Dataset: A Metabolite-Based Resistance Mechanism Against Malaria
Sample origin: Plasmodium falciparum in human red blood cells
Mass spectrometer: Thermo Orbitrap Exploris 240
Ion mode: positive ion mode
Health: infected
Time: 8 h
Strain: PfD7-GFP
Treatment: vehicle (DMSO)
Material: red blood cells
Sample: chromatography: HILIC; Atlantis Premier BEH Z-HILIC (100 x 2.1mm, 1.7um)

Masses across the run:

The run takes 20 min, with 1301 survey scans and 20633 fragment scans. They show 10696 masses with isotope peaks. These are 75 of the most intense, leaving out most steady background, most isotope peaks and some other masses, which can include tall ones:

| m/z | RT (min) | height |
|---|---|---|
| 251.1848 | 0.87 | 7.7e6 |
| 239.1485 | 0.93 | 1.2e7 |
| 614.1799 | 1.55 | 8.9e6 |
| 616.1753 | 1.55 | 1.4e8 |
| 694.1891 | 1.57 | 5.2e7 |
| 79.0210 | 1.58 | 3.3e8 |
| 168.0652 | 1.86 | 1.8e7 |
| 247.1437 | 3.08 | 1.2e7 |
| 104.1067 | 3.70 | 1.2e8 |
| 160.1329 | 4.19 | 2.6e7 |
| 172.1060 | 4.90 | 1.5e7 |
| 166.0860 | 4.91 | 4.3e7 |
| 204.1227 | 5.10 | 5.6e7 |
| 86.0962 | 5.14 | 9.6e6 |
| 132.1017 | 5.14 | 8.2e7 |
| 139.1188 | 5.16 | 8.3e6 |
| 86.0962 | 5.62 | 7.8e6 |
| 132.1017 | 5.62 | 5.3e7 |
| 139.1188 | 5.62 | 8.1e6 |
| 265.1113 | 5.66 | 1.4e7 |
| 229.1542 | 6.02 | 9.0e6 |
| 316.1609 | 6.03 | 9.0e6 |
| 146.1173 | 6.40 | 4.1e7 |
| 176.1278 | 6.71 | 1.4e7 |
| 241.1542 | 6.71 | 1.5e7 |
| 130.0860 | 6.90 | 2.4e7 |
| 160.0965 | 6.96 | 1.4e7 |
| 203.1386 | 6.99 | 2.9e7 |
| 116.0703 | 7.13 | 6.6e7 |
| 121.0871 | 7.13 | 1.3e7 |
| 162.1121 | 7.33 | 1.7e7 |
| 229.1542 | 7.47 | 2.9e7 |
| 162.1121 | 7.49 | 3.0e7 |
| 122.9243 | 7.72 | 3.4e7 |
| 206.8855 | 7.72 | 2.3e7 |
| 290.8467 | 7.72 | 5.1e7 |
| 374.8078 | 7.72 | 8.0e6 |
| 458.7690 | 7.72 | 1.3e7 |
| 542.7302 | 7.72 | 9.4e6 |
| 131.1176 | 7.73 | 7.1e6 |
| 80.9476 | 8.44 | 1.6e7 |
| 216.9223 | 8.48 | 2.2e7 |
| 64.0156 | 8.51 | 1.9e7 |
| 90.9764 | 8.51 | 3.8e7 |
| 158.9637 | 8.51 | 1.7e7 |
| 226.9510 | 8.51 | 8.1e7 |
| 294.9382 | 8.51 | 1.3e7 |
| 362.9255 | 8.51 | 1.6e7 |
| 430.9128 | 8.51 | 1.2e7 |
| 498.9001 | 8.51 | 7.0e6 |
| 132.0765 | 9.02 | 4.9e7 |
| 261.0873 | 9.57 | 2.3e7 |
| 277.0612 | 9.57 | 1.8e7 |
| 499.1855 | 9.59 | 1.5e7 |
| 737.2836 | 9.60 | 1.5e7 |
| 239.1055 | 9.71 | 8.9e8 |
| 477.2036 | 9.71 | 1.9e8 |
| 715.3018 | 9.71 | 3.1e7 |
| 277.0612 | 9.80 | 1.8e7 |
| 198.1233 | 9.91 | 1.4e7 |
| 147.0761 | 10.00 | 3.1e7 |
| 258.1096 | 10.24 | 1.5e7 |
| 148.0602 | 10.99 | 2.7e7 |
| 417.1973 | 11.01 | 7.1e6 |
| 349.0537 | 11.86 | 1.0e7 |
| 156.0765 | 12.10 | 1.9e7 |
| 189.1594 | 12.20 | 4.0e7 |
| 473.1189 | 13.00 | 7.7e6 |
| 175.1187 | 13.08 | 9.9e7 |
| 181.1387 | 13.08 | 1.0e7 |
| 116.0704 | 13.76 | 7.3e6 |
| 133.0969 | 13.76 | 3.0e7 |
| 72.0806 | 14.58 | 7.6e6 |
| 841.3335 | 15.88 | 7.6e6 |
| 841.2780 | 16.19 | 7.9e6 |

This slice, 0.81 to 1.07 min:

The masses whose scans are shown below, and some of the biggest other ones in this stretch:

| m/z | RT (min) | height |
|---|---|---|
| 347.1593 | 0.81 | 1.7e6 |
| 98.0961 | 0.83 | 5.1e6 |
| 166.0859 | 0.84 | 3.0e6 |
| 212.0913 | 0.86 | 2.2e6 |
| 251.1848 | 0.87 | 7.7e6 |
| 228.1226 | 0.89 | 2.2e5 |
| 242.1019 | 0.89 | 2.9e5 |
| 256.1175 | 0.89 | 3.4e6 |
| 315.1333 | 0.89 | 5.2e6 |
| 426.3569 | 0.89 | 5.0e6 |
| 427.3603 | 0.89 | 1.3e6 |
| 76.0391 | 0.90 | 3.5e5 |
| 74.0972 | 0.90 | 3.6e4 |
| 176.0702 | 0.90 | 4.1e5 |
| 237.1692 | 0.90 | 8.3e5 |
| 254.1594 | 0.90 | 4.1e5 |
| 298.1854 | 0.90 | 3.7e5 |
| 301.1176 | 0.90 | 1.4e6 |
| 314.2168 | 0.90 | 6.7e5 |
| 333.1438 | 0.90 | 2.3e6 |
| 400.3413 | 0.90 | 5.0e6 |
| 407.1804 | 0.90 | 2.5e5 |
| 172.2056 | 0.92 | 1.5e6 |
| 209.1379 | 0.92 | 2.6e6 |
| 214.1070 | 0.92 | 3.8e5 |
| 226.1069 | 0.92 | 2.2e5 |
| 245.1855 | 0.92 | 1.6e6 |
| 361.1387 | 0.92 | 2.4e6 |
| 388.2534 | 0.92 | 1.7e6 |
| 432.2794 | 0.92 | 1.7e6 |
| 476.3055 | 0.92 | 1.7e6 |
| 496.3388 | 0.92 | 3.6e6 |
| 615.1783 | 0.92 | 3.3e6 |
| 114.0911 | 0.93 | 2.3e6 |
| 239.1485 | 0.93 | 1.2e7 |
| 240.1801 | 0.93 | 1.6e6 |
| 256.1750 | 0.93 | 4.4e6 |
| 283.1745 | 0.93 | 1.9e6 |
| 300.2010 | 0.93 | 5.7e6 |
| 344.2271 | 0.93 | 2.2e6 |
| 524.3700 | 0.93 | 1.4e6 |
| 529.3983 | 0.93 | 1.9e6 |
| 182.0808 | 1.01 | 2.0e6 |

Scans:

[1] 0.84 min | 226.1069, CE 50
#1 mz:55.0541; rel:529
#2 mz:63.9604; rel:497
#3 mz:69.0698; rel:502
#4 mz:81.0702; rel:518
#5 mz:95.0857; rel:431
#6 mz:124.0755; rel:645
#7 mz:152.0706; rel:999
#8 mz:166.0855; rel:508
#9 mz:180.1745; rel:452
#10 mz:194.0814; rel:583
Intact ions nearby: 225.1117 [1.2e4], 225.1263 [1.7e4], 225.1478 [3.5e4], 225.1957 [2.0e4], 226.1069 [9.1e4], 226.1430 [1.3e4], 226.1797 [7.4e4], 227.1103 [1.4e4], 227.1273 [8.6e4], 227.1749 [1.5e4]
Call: Ion formula C11H16NO4+; adduct and structure open.
Structure candidates for C11H15NO4 [M+H]+, most likely first:
  0.19 methyl 3-(2,5-dioxo-3-propan-2-ylpyrrol-1-yl)propanoate, COC(=O)CCN1C(=O)C=C(C(C)C)C1=O
  0.81 none of these
Assigned peaks:
  55.0541 = C4H7+
  69.0698 = C5H9+
  81.0702 = C6H9+
  95.0857 = C7H11+
  124.0755 = C7H10NO+
  152.0706 = C8H10NO2+ loss of C3H6O2
  166.0855 = C9H12NO2+ loss of C2H4O2
  194.0814 = C10H12NO3+ loss of CH4O

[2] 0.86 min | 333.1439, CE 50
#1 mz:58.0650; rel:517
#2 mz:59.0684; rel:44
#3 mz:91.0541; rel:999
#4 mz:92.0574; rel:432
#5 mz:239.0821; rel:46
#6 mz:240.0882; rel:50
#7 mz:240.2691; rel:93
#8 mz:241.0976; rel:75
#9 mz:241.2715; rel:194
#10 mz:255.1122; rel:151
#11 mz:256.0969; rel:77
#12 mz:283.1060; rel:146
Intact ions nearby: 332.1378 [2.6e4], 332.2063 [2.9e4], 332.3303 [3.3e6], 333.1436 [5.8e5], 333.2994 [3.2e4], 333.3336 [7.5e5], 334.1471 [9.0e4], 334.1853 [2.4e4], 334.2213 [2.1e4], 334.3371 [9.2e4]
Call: Ion formula C17H21N2O5+; adduct and structure open. Another ion of the same compound would help confirm this.
Assigned peaks:
  58.0650 = C3H8N+
  91.0541 = C7H7+
  239.0821 = C14H11N2O2+
  241.0976 = C14H13N2O2+ loss of C3H8O3
  255.1122 = C15H15N2O2+ loss of C2H6O3
  256.0969 = C15H14NO3+ loss of C2H7NO2

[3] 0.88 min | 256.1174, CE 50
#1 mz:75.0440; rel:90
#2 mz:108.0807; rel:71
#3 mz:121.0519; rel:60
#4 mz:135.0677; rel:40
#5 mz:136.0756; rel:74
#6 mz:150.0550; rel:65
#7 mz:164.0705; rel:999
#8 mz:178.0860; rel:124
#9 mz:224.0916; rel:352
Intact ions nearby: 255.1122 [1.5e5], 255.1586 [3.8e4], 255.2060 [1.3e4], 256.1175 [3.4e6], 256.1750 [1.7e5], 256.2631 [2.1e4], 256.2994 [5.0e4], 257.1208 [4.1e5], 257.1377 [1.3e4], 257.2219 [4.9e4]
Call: Ion formula C12H18NO5+; adduct and structure open.
Assigned peaks:
  75.0440 = C3H7O2+
  108.0807 = C7H10N+
  136.0756 = C8H10NO+
  150.0550 = C8H8NO2+
  164.0705 = C9H10NO2+ loss of C3H8O3
  178.0860 = C10H12NO2+ loss of C2H6O3
  224.0916 = C11H14NO4+ loss of CH4O

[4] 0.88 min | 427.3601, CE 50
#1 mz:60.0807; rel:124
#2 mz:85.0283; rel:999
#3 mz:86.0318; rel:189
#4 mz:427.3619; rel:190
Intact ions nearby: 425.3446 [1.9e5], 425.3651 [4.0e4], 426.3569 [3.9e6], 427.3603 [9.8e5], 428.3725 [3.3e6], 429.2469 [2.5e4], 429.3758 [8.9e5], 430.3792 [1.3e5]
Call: Ion formula C25H48NO4+; adduct and structure open. The selected precursor is its M+1 isotope peak.

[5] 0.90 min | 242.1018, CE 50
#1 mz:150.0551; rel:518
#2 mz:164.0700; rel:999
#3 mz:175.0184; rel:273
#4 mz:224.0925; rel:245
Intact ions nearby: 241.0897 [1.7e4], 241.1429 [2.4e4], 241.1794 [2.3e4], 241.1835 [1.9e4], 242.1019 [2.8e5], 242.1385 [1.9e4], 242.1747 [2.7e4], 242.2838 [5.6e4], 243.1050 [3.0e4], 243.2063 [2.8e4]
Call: Ion formula C11H16NO5+; adduct and structure open.
Assigned peaks:
  150.0551 = C8H8NO2+ loss of C3H8O3
  164.0700 = C9H10NO2+ loss of C2H6O3

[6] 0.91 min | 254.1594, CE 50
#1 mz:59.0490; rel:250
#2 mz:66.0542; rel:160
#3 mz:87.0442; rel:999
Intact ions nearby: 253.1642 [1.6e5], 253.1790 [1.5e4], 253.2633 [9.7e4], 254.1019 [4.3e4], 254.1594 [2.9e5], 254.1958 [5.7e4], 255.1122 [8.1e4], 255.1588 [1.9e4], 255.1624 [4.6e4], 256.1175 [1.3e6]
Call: Ion formula C10H24NO6+; adduct and structure open.
Assigned peaks:
  59.0490 = C3H7O+
  87.0442 = C4H7O2+

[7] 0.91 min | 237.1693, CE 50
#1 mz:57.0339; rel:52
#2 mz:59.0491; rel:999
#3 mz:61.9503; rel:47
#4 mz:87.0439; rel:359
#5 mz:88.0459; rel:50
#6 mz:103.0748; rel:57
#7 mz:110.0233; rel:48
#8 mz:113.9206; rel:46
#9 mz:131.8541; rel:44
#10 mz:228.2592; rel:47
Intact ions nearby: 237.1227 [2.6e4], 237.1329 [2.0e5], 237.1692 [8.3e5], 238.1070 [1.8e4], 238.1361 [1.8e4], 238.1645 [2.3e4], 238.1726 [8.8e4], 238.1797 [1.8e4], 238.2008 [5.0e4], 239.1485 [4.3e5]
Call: C11H25O5+; most likely C11H24O5 as [M+H]+. No structure assigned. Likely class: Organooxygen compounds.
Structure candidates for C11H24O5 [M+H]+, most likely first:
  0.36 1,1-diethoxy-2-[2-(2-methoxyethoxy)ethoxy]ethane, CCOC(COCCOCCOC)OCC
  0.64 none of these
Assigned peaks:
  57.0339 = C3H5O+
  59.0491 = C3H7O+
  87.0439 = C4H7O2+
  103.0748 = C5H11O2+

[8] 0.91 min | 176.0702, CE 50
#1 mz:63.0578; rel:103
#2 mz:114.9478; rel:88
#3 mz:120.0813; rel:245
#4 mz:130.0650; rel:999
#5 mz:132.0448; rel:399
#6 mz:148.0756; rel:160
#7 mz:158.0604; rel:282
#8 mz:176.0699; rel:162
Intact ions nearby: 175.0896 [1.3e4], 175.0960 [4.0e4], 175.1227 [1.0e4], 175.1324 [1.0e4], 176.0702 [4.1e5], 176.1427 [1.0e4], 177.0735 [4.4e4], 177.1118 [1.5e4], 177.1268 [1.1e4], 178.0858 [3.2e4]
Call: C10H10NO2+; most likely C10H9NO2 as [M+H]+. No structure assigned.
Assigned peaks:
  120.0813 = C8H10N+ loss of C2O2
  130.0650 = C9H8N+ loss of CH2O2
  132.0448 = C8H6NO+ loss of C2H4O
  148.0756 = C9H10NO+ loss of CO
  158.0604 = C10H8NO+ loss of H2O
  176.0699 = precursor

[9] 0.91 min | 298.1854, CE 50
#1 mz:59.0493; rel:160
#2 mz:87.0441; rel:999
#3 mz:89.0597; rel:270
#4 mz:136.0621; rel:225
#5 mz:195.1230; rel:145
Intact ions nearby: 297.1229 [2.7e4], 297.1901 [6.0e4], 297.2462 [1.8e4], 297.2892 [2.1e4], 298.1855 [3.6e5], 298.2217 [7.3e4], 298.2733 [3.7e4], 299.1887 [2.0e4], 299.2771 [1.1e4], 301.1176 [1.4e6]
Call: Best ion formula, uncertain: C12H28NO7+.
Assigned peaks:
  59.0493 = C3H7O+
  87.0441 = C4H7O2+
  89.0597 = C4H9O2+
  195.1230 = C8H19O5+

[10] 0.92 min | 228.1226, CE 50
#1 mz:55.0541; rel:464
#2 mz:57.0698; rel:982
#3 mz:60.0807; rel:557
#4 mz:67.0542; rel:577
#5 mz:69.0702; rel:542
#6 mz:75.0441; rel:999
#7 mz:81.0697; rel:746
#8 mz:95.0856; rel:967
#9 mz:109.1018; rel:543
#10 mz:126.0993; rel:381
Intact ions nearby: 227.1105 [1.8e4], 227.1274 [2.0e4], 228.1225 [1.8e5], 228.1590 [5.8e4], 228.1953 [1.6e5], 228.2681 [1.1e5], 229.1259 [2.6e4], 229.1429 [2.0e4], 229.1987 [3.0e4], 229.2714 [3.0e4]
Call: Ion formula C11H18NO4+; adduct and structure open.
Assigned peaks:
  55.0541 = C4H7+
  57.0698 = C4H9+
  67.0542 = C5H7+
  69.0702 = C5H9+
  75.0441 = C3H7O2+
  81.0697 = C6H9+
  95.0856 = C7H11+
  109.1018 = C8H13+

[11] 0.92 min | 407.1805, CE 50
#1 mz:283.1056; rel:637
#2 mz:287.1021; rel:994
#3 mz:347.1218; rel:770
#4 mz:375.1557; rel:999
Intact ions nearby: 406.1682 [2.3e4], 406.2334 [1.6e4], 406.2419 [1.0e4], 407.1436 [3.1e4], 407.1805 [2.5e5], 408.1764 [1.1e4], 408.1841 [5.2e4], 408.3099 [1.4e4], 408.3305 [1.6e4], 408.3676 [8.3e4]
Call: Best ion formula, uncertain: C20H27N2O7+.
Assigned peaks:
  283.1056 = C13H17NO6+•
  287.1021 = C15H15N2O4+
  375.1557 = C19H23N2O6+ loss of CH4O

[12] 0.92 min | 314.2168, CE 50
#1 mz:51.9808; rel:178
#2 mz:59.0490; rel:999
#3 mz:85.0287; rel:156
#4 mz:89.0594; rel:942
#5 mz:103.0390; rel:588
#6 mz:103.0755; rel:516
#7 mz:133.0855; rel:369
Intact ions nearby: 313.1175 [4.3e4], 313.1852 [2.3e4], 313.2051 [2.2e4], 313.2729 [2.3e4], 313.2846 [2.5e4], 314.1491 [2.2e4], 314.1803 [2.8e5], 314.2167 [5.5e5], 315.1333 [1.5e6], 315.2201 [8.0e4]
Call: C13H32NO7+; most likely C13H28O7 as [M+NH4]+. No structure assigned.
Structure candidates for C13H28O7 [M+NH4]+, most likely first:
  0.43 hexaethylene glycol monomethyl ether, COCCOCCOCCOCCOCCOCCO
  0.05 COCCOCCOCCOCCOCC(OC)OC (in silico)
  0.52 none of these
Assigned peaks:
  59.0490 = C3H7O+
  85.0287 = C4H5O2+
  89.0594 = C4H9O2+
  103.0390 = C4H7O3+
  103.0755 = C5H11O2+
  133.0855 = C6H13O3+

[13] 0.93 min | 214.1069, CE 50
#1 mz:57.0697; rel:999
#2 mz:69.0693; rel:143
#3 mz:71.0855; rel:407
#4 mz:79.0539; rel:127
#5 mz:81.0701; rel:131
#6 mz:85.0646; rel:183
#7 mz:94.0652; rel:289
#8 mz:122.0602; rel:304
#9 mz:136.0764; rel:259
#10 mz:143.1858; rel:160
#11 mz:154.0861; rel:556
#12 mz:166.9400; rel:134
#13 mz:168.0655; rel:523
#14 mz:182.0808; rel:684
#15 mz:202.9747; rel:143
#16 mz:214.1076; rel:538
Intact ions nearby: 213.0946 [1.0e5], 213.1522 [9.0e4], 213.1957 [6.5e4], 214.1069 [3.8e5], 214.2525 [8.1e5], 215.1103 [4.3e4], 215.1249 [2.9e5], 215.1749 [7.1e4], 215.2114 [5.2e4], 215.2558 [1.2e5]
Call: Ion formula C10H16NO4+; adduct and structure open.
Assigned peaks:
  57.0697 = C4H9+
  69.0693 = C5H9+
  71.0855 = C5H11+
  79.0539 = C6H7+
  81.0701 = C6H9+
  85.0646 = C5H9O+
  94.0652 = C6H8N+
  122.0602 = C7H8NO+ loss of C3H8O3
  136.0764 = C8H10NO+ loss of C2H6O3
  154.0861 = C8H12NO2+ loss of C2H4O2
  168.0655 = C8H10NO3+ loss of C2H6O
  182.0808 = C9H12NO3+ loss of CH4O
  214.1076 = precursor

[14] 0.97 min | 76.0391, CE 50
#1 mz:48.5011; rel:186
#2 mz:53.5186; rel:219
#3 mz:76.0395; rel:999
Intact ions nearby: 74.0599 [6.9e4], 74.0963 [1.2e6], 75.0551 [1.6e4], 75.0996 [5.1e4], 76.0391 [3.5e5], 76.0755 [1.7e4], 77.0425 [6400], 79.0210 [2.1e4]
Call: Best ion formula, uncertain: C2H6NO2+. A better scan would help confirm this.

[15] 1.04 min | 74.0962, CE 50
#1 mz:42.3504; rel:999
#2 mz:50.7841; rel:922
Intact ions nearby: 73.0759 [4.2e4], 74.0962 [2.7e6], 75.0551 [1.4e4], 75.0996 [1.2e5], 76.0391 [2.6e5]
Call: Best ion formula, uncertain: C4H12N+. A better scan would help confirm this. Some main peaks are unassigned, so the spectrum may be mixed.

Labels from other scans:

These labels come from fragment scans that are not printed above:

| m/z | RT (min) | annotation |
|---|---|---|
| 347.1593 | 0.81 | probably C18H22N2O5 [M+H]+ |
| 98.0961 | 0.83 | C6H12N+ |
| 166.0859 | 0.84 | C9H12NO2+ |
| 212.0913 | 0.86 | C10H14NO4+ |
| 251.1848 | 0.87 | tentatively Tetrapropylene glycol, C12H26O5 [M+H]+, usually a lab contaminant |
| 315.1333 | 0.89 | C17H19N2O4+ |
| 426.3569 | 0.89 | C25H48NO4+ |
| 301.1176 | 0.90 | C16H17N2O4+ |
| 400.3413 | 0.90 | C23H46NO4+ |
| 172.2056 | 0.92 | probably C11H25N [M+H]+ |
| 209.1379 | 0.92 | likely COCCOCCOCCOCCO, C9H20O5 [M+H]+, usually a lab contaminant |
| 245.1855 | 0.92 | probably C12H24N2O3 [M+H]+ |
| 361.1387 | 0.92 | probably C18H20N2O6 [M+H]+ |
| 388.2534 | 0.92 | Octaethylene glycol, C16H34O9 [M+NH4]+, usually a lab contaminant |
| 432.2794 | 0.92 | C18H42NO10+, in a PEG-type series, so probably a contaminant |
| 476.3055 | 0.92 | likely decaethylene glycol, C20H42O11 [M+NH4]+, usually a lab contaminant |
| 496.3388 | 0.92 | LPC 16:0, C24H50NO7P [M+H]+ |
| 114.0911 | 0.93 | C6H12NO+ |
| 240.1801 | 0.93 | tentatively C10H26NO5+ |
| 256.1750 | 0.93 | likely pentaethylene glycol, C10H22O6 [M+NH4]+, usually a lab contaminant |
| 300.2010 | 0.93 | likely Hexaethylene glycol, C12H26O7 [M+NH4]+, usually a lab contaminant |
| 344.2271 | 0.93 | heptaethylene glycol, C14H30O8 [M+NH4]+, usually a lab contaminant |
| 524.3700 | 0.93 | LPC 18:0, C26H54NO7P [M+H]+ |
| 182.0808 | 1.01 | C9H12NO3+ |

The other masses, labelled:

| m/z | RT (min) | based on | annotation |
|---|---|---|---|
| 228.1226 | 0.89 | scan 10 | C11H18NO4+ |
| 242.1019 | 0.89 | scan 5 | C11H16NO5+ |
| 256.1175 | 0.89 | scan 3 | C12H18NO5+ |
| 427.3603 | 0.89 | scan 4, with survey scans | probably an isotope peak of 426.3569 |
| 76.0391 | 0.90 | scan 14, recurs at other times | tentatively C2H6NO2+ (perhaps background, or a peak's tail) |
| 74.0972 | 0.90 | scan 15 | tentatively C4H12N+ (the spectrum may be mixed) |
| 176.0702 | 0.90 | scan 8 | probably C10H9NO2 [M+H]+ |
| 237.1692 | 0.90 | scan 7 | probably C11H24O5 [M+H]+ |
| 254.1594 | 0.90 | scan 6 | C10H24NO6+ |
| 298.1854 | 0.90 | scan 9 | tentatively C12H28NO7+ |
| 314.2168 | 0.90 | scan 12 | probably C13H28O7 [M+NH4]+ |
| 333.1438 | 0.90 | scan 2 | probably C17H21N2O5+ |
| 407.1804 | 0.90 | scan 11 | tentatively C20H27N2O7+ |
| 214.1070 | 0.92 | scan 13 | C10H16NO4+ |
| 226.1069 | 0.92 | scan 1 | C11H16NO4+ |
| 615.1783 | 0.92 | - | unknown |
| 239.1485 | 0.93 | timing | probably [M+H]+ of the molecule that gives 256.1750 (likely pentaethylene glycol), usually a lab contaminant |
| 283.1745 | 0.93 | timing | probably [M+H]+ of the molecule that gives 300.2010 (likely Hexaethylene glycol), usually a lab contaminant |
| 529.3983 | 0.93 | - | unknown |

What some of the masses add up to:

- At 0.93 min, 2 masses probably come from one molecule, likely Hexaethylene glycol (C12H26O7), usually a lab contaminant: 300.2010 [M+NH4]+ and 283.1745 [M+H]+.
- At 0.93 min, 2 masses probably come from one molecule, likely pentaethylene glycol (C10H22O6), usually a lab contaminant: 256.1750 [M+NH4]+ and 239.1485 [M+H]+.